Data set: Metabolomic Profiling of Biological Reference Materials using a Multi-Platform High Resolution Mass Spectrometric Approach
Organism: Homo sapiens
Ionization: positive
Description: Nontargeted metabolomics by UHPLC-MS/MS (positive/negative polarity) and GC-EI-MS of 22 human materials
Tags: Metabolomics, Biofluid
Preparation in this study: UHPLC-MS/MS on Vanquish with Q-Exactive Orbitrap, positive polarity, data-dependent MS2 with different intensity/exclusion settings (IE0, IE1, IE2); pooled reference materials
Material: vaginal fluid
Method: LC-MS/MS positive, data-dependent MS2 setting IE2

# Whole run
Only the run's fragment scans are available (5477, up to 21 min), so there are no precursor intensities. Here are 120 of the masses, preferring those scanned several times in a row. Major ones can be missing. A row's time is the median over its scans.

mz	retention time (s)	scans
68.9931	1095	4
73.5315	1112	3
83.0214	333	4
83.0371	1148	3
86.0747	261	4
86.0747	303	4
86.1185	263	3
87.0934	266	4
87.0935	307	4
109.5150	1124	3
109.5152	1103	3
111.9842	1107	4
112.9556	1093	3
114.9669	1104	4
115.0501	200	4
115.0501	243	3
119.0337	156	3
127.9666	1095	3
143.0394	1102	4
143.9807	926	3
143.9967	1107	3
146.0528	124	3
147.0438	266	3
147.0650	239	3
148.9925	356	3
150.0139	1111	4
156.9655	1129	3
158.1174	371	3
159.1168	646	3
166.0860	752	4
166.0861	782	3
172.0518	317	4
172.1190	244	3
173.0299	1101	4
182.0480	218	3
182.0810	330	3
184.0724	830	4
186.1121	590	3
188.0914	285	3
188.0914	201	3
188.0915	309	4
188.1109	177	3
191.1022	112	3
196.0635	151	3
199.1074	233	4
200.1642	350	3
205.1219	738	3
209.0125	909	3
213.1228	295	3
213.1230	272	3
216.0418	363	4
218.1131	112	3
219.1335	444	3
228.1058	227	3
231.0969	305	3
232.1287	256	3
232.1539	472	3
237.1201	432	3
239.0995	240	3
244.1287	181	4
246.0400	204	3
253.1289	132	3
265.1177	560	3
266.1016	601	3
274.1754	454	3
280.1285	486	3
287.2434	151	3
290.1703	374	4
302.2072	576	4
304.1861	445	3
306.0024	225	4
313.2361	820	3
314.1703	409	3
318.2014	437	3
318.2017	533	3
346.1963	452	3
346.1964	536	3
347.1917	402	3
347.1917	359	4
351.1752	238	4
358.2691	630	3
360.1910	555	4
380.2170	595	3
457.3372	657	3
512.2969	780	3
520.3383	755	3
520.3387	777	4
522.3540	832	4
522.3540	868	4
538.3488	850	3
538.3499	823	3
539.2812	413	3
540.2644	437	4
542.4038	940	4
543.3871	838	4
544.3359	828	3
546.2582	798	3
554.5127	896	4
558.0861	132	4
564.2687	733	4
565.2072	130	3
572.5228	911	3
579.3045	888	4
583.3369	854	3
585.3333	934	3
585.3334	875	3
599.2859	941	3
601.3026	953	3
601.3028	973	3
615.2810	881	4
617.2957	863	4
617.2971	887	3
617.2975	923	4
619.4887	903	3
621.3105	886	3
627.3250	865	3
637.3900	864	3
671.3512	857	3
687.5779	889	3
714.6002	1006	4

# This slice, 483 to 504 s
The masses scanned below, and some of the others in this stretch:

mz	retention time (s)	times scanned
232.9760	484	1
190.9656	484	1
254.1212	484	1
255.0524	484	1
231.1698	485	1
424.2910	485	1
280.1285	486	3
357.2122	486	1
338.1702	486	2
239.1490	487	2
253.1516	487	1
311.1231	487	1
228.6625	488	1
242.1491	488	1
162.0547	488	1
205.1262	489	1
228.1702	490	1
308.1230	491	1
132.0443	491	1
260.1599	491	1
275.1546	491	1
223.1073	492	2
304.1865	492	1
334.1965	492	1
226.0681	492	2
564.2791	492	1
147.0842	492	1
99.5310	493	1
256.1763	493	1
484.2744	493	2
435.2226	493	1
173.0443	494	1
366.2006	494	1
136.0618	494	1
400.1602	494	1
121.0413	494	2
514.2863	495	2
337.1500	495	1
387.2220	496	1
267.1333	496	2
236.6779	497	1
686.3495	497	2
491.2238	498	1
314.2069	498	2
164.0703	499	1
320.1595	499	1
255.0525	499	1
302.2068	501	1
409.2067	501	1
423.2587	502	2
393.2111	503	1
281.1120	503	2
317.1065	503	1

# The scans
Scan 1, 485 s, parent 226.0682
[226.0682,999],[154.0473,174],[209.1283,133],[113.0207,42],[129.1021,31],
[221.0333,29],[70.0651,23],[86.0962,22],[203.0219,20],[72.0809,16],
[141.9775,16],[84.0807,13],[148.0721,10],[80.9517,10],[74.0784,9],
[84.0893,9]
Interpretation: Best ion formula, uncertain: C8H13NNaO5+. Another ion of the same compound would help confirm this. (p = 0.74).
Peaks:
70.0651 C4H8N+
72.0809 C4H10N+
84.0807 C5H10N+
86.0962 C5H12N+
113.0207 C3H6NaO3+
154.0473 C5H9NNaO3+
226.0682 C8H13NNaO5+ (precursor)

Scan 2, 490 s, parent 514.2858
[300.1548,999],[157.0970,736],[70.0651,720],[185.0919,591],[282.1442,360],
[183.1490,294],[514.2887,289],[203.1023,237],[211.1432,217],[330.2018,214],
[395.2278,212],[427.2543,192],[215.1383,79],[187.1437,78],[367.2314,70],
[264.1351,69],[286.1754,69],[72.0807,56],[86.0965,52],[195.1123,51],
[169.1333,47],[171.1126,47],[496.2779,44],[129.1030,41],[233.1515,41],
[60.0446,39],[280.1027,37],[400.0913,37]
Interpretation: Likely formula C23H39N5O8 ([M+H]+, ion C23H40N5O8+). (p = 0.99).
Peaks:
70.0651 C4H8N+
72.0807 C4H10N+
86.0965 C5H12N+
129.1030 C6H13N2O+
157.0970 C7H13N2O2+
169.1333 C9H17N2O+
171.1126 C8H15N2O2+
183.1490 C10H19N2O+
185.0919 C8H13N2O3+
187.1437 C9H19N2O2+
195.1123 C10H15N2O2+
203.1023 C8H15N2O4+
211.1432 C11H19N2O2+
215.1383 C10H19N2O3+
282.1442 C13H20N3O4+
286.1754 C13H24N3O4+
300.1548 C13H22N3O5+
330.2018 C15H28N3O5+
367.2314 C17H35O8+
395.2278 C19H31N4O5+
427.2543 C20H35N4O6+
514.2887 C23H40N5O8+ (precursor)

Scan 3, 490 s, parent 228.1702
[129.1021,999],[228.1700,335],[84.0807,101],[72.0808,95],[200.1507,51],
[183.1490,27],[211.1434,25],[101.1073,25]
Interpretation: Composition C11H22N3O2+; not identified further. (p = 0.96).
Peaks:
72.0808 C4H10N+
84.0807 C5H10N+
129.1021 C6H13N2O+
228.1700 C11H22N3O2+ (precursor)

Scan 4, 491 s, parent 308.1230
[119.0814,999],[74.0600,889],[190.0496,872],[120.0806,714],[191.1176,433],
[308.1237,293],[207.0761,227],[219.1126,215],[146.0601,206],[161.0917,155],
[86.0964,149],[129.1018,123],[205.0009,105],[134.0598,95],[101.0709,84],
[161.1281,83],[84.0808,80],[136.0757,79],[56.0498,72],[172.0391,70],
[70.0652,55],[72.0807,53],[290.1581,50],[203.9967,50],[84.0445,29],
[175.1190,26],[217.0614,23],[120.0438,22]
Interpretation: Best ion formula, uncertain: C14H18N3O5+. (p = 0.61).
Peaks:
56.0498 C3H6N+
70.0652 C4H8N+
72.0807 C4H10N+
74.0600 C3H8NO+
84.0808 C5H10N+
86.0964 C5H12N+
101.0709 C4H9N2O+
119.0814 C4H11N2O2+
120.0806 C8H10N+
129.1018 C6H13N2O+
134.0598 C8H8NO+
136.0757 C8H10NO+
146.0601 C9H8NO+
161.0917 C6H13N2O3+
172.0391 C10H6NO2+
190.0496 C10H8NO3+
191.1176 C11H15N2O+
207.0761 C10H11N2O3+
219.1126 C12H15N2O2+
308.1237 C14H18N3O5+ (precursor)

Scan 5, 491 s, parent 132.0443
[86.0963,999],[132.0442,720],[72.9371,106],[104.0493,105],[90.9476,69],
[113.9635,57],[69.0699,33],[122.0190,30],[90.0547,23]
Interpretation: Composition C8H6NO+; not identified further. May be an in-source fragment. Some main peaks are unassigned, so the spectrum may be mixed.

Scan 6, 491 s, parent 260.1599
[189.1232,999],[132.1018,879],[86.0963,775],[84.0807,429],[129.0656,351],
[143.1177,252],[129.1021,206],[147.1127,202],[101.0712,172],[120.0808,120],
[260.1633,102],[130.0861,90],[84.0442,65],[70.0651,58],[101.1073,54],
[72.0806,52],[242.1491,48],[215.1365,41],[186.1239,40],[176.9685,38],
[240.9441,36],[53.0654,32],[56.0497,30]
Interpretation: Likely formula C11H21N3O4 ([M+H]+, ion C11H22N3O4+). (p = 0.98).
Chance of each structure for C11H21N3O4 [M+H]+:
Ala-Gly-Ile, CCC(C)C(NC(=O)CNC(=O)C(C)N)C(=O)O, p=0.11
Ala-Gly-Leu, CC(C)CC(NC(=O)CNC(=O)C(C)N)C(=O)O, p=0.03
not listed, p=0.86
Peaks:
70.0651 C4H8N+
72.0806 C4H10N+
84.0442 C4H6NO+
84.0807 C5H10N+
86.0963 C5H12N+
101.0712 C4H9N2O+
101.1073 C5H13N2+
120.0808 C8H10N+
129.0656 C5H9N2O2+
129.1021 C6H13N2O+
130.0861 C6H12NO2+
132.1018 C6H14NO2+
143.1177 C7H15N2O+
147.1127 C6H15N2O2+
189.1232 C8H17N2O3+
242.1491 C11H20N3O3+
260.1633 C11H22N3O4+ (precursor)

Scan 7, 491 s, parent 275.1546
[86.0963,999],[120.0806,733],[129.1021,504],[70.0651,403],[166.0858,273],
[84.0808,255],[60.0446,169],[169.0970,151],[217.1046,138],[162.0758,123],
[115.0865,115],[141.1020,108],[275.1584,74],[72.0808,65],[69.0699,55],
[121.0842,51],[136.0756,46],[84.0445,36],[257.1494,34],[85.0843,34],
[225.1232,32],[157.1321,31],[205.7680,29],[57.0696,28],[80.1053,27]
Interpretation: Fragments with one fitting formula: 169.0970 C8H13N2O2+, 141.1020 C7H13N2O+, 129.1021 C6H13N2O+, 115.0865 C5H11N2O+, 86.0963 C5H12N+, 84.0808 C5H10N+, 72.0808 C4H10N+, 70.0651 C4H8N+, 69.0699 C5H9+, 60.0446 C2H6NO+.

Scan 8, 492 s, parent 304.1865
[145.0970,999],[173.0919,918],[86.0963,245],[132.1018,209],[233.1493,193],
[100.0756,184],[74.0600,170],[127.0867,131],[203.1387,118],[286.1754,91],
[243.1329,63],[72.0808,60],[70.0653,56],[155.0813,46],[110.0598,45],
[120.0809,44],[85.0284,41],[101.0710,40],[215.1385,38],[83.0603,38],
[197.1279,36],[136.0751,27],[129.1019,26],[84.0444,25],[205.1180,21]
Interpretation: Likely formula C13H25N3O5 ([M+H]+, ion C13H26N3O5+). (p = 0.99).
Chance of each structure for C13H25N3O5 [M+H]+:
Ala-Thr-Leu, CC(C)CC(NC(=O)C(NC(=O)C(C)N)C(C)O)C(=O)O, p=0.11
Thr-Ala-Leu, CC(C)CC(NC(=O)C(C)NC(=O)C(N)C(C)O)C(=O)O, p=0.06
Ala-Thr-Ile, CCC(C)C(NC(=O)C(NC(=O)C(C)N)C(C)O)C(=O)O, p=0.04
not listed, p=0.79
Peaks:
70.0653 C4H8N+
72.0808 C4H10N+
74.0600 C3H8NO+
85.0284 C4H5O2+
86.0963 C5H12N+
100.0756 C5H10NO+
101.0710 C4H9N2O+
110.0598 C6H8NO+
120.0809 C8H10N+
127.0867 C6H11N2O+
132.1018 C6H14NO2+
145.0970 C6H13N2O2+
155.0813 C7H11N2O2+
173.0919 C7H13N2O3+
203.1387 C9H19N2O3+
233.1493 C10H21N2O4+
243.1329 C11H19N2O4+
286.1754 C13H24N3O4+

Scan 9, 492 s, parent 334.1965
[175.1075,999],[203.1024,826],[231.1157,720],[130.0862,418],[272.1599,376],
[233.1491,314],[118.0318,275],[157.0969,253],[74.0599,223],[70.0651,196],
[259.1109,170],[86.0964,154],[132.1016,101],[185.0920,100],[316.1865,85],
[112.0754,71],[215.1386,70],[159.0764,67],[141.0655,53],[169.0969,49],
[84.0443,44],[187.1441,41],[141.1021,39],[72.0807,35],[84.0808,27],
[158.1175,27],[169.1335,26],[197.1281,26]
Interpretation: [M+H]+ of C14H27N3O6; a weak lead is Thr-Thr-Leu, CC(C)CC(NC(=O)C(NC(=O)C(N)C(C)O)C(C)O)C(=O)O or something close to it. (p = 0.51).
Chance of each structure for C14H27N3O6 [M+H]+:
Thr-Thr-Leu, CC(C)CC(NC(=O)C(NC(=O)C(N)C(C)O)C(C)O)C(=O)O, p=0.15
Thr-Thr-Ile, CCC(C)C(NC(=O)C(NC(=O)C(N)C(C)O)C(C)O)C(=O)O, p=0.11
not listed, p=0.74
Peaks:
70.0651 C4H8N+
74.0599 C3H8NO+
84.0443 C4H6NO+
86.0964 C5H12N+
112.0754 C6H10NO+
130.0862 C6H12NO2+
132.1016 C6H14NO2+
141.0655 C6H9N2O2+
157.0969 C7H13N2O2+
159.0764 C6H11N2O3+
169.0969 C8H13N2O2+
175.1075 C7H15N2O3+
185.0920 C8H13N2O3+
187.1441 C9H19N2O2+
203.1024 C8H15N2O4+
215.1386 C10H19N2O3+
233.1491 C10H21N2O4+
272.1599 C12H22N3O4+
316.1865 C14H26N3O5+

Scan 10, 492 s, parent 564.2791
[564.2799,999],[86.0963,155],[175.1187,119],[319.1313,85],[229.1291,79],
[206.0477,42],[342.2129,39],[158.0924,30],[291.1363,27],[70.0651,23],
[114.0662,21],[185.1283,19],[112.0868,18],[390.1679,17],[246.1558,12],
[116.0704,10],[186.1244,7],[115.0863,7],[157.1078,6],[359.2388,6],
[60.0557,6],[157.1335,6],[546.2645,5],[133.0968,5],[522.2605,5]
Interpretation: Fragments with one fitting formula: 158.0924 C6H12N3O2+, 116.0704 C5H10NO2+, 114.0662 C4H8N3O+, 112.0868 C5H10N3+, 86.0963 C5H12N+, 70.0651 C4H8N+.

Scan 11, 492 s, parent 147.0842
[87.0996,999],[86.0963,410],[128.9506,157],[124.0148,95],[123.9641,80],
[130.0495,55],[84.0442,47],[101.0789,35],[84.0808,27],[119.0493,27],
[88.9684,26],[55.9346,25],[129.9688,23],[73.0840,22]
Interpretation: Composition C6H12NO3+; not identified further. The selected precursor is its M+1 isotope peak.

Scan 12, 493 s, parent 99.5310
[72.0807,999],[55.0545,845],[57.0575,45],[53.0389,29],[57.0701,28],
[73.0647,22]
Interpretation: Unassigned.

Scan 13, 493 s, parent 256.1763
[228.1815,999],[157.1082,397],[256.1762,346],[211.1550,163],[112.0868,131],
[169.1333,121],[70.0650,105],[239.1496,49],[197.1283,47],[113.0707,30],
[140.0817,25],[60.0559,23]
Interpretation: Best ion formula, uncertain: C11H22N5O2+. (p = 0.66). Likely class: Carboxylic acids and derivatives.
Peaks:
70.0650 C4H8N+
112.0868 C5H10N3+
157.1082 C6H13N4O+
169.1333 C9H17N2O+
197.1283 C10H17N2O2+
211.1550 C10H19N4O+
228.1815 C10H22N5O+
239.1496 C11H19N4O2+
256.1762 C11H22N5O2+ (precursor)

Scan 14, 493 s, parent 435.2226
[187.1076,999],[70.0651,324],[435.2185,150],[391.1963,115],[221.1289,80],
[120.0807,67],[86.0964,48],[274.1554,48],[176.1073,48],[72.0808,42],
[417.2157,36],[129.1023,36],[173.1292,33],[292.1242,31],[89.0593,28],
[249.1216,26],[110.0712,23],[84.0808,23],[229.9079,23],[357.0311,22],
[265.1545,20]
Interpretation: Likely formula C21H30N4O6 ([M+H]+, ion C21H31N4O6+). (p = 0.96).
Chance of each structure for C21H30N4O6 [M+H]+:
CC(NC(=O)C1CCCN1C(=O)C(Cc1ccccc1)NC(=O)C(N)C(C)O)C(=O)O (in silico), p=0.11
CC(NC(=O)C1CCCN1C(=O)C(NC(=O)C(N)Cc1ccccc1)C(C)O)C(=O)O (in silico), p=0.05
not listed, p=0.84
Peaks:
70.0651 C4H8N+
72.0808 C4H10N+
86.0964 C5H12N+
120.0807 C8H10N+
176.1073 C11H14NO+
187.1076 C8H15N2O3+
221.1289 C12H17N2O2+
274.1554 C15H20N3O2+
391.1963 C19H27N4O5+
435.2185 C21H31N4O6+ (precursor)

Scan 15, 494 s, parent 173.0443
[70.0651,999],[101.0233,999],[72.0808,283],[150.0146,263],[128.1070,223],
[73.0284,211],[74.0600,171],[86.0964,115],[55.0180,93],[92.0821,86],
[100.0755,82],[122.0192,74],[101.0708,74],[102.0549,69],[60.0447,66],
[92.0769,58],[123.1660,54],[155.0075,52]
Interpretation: Fragments with one fitting formula: 101.0233 C4H5O3+, 73.0284 C3H5O2+, 55.0180 C3H3O+.

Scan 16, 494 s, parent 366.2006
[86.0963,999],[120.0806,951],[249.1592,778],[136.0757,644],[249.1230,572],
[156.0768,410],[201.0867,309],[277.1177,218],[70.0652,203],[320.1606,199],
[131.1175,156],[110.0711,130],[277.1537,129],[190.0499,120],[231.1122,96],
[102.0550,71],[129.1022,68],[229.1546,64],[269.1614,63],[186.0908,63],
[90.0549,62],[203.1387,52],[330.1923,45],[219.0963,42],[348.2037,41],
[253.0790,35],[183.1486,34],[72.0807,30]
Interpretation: Candidate ion formulas, none certain: C18H28N3O5+, score 0.11. Fragments with one fitting formula: 156.0768 C6H10N3O2+, 136.0757 C8H10NO+, 131.1175 C6H15N2O+, 129.1022 C6H13N2O+, 120.0806 C8H10N+, 110.0711 C5H8N3+, 102.0550 C4H8NO2+, 90.0549 C3H8NO2+, 86.0963 C5H12N+, 70.0652 C4H8N+.

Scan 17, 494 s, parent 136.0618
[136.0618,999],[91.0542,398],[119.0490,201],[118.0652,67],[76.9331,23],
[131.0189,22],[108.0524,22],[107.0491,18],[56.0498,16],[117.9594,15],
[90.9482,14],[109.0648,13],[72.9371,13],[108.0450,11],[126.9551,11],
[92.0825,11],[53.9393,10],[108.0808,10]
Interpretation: Composition C5H6N5+; not identified further.

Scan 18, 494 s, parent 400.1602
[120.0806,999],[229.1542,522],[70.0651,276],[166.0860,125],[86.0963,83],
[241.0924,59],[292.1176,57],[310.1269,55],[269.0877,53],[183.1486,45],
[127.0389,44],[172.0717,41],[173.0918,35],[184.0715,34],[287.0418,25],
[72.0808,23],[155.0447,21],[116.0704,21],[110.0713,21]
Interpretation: Fragments with one fitting formula: 120.0806 C8H10N+, 86.0963 C5H12N+, 70.0651 C4H8N+.

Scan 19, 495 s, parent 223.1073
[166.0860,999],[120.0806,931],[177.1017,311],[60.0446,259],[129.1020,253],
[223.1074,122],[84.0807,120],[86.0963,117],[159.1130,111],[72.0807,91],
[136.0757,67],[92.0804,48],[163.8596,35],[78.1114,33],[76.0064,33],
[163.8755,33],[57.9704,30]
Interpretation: Composition C11H15N2O3+; not identified further. (p = 1.00).
Peaks:
60.0446 C2H6NO+
72.0807 C4H10N+
84.0807 C5H10N+
86.0963 C5H12N+
120.0806 C8H10N+
136.0757 C8H10NO+
166.0860 C9H12NO2+
177.1017 C10H13N2O+
223.1074 C11H15N2O3+ (precursor)

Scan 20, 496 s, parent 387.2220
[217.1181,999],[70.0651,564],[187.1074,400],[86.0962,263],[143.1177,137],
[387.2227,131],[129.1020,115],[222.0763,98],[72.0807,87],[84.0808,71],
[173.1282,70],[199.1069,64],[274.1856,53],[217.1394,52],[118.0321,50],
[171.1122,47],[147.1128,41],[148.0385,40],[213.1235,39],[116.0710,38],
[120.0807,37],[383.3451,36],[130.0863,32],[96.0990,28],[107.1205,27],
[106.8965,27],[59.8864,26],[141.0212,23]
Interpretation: Likely formula C17H30N4O6 ([M+H]+, ion C17H31N4O6+). (p = 0.96).
Chance of each structure for C17H30N4O6 [M+H]+:
CCC(C)C(NC(=O)CN)C(=O)N1CCCC1C(=O)NC(C(=O)O)C(C)O (in silico), p=0.07
CC(C)CC(NC(=O)CN)C(=O)N1CCCC1C(=O)NC(C(=O)O)C(C)O (in silico), p=0.03
not listed, p=0.90
Peaks:
70.0651 C4H8N+
72.0807 C4H10N+
84.0808 C5H10N+
86.0962 C5H12N+
129.1020 C6H13N2O+
143.1177 C7H15N2O+
147.1128 C6H15N2O2+
171.1122 C8H15N2O2+
173.1282 C8H17N2O2+
187.1074 C8H15N2O3+
199.1069 C9H15N2O3+
217.1181 C9H17N2O4+
387.2227 C17H31N4O6+ (precursor)

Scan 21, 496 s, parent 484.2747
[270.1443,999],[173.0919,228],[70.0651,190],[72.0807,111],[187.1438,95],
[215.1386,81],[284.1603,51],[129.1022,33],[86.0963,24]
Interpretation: Likely formula C22H37N5O7 ([M+H]+, ion C22H38N5O7+). (p = 0.85).
Peaks:
70.0651 C4H8N+
72.0807 C4H10N+
173.0919 C7H13N2O3+
187.1438 C9H19N2O2+
215.1386 C10H19N2O3+
270.1443 C12H20N3O4+
284.1603 C13H22N3O4+

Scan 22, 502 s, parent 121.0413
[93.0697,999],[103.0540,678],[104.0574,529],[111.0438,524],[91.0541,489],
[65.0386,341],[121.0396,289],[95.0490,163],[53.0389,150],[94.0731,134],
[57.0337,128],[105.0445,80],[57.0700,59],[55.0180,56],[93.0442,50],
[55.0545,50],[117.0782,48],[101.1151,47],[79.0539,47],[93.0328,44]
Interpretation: Best ion formula, uncertain: C5H10ClO+. This scan alone may not settle the call.

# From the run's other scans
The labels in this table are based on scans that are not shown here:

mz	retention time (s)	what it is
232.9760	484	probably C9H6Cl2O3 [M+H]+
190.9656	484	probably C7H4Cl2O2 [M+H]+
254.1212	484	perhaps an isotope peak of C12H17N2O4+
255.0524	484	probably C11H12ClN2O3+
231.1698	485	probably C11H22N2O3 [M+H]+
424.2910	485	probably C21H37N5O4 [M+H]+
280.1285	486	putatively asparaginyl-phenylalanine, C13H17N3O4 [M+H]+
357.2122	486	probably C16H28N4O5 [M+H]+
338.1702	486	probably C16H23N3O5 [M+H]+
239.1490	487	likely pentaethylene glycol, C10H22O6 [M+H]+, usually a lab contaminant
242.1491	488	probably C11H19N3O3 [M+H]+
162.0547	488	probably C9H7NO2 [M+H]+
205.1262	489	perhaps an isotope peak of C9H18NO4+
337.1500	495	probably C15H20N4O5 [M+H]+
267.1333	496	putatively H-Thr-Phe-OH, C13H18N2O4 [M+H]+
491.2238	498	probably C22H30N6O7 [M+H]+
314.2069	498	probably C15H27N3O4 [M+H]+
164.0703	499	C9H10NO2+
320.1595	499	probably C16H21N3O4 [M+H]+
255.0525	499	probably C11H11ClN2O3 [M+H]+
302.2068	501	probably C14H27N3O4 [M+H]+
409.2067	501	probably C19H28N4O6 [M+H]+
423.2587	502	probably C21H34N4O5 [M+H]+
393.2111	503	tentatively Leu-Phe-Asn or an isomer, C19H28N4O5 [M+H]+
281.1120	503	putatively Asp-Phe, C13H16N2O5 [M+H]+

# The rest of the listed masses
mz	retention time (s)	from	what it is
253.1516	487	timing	probably [M+Na]+ of the molecule that gives 231.1698 (C11H22N2O3)
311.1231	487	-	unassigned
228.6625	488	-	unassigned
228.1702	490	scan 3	C11H22N3O2+
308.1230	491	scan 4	tentatively C14H18N3O5+
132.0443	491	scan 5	probably C8H6NO+ (the spectrum may be mixed)
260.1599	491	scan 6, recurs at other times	probably C11H21N3O4 [M+H]+ (perhaps background, or a peak's tail)
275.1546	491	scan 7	unassigned
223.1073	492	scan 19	C11H15N2O3+
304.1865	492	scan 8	probably C13H25N3O5 [M+H]+
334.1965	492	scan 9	tentatively Thr-Thr-Leu or an isomer, C14H27N3O6 [M+H]+
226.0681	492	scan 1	tentatively C8H13NNaO5+
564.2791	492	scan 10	unassigned
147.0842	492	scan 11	perhaps an isotope peak of C6H12NO3+
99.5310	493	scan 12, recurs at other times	unassigned (perhaps background, or a peak's tail)
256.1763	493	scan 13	tentatively C11H22N5O2+
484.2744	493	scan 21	probably C22H37N5O7 [M+H]+
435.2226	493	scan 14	probably C21H30N4O6 [M+H]+
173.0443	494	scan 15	unassigned
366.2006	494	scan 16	unassigned
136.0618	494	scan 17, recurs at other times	probably C5H6N5+ (perhaps background, or a peak's tail)
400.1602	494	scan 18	unassigned
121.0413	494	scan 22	tentatively C5H10ClO+
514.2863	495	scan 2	probably C23H39N5O8 [M+H]+
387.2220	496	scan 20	probably C17H30N4O6 [M+H]+
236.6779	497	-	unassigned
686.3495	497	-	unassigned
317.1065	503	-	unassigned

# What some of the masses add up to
- At 485 s, 2 masses probably come from one molecule, C11H22N2O3: 231.1698 [M+H]+ and 253.1516 [M+Na]+.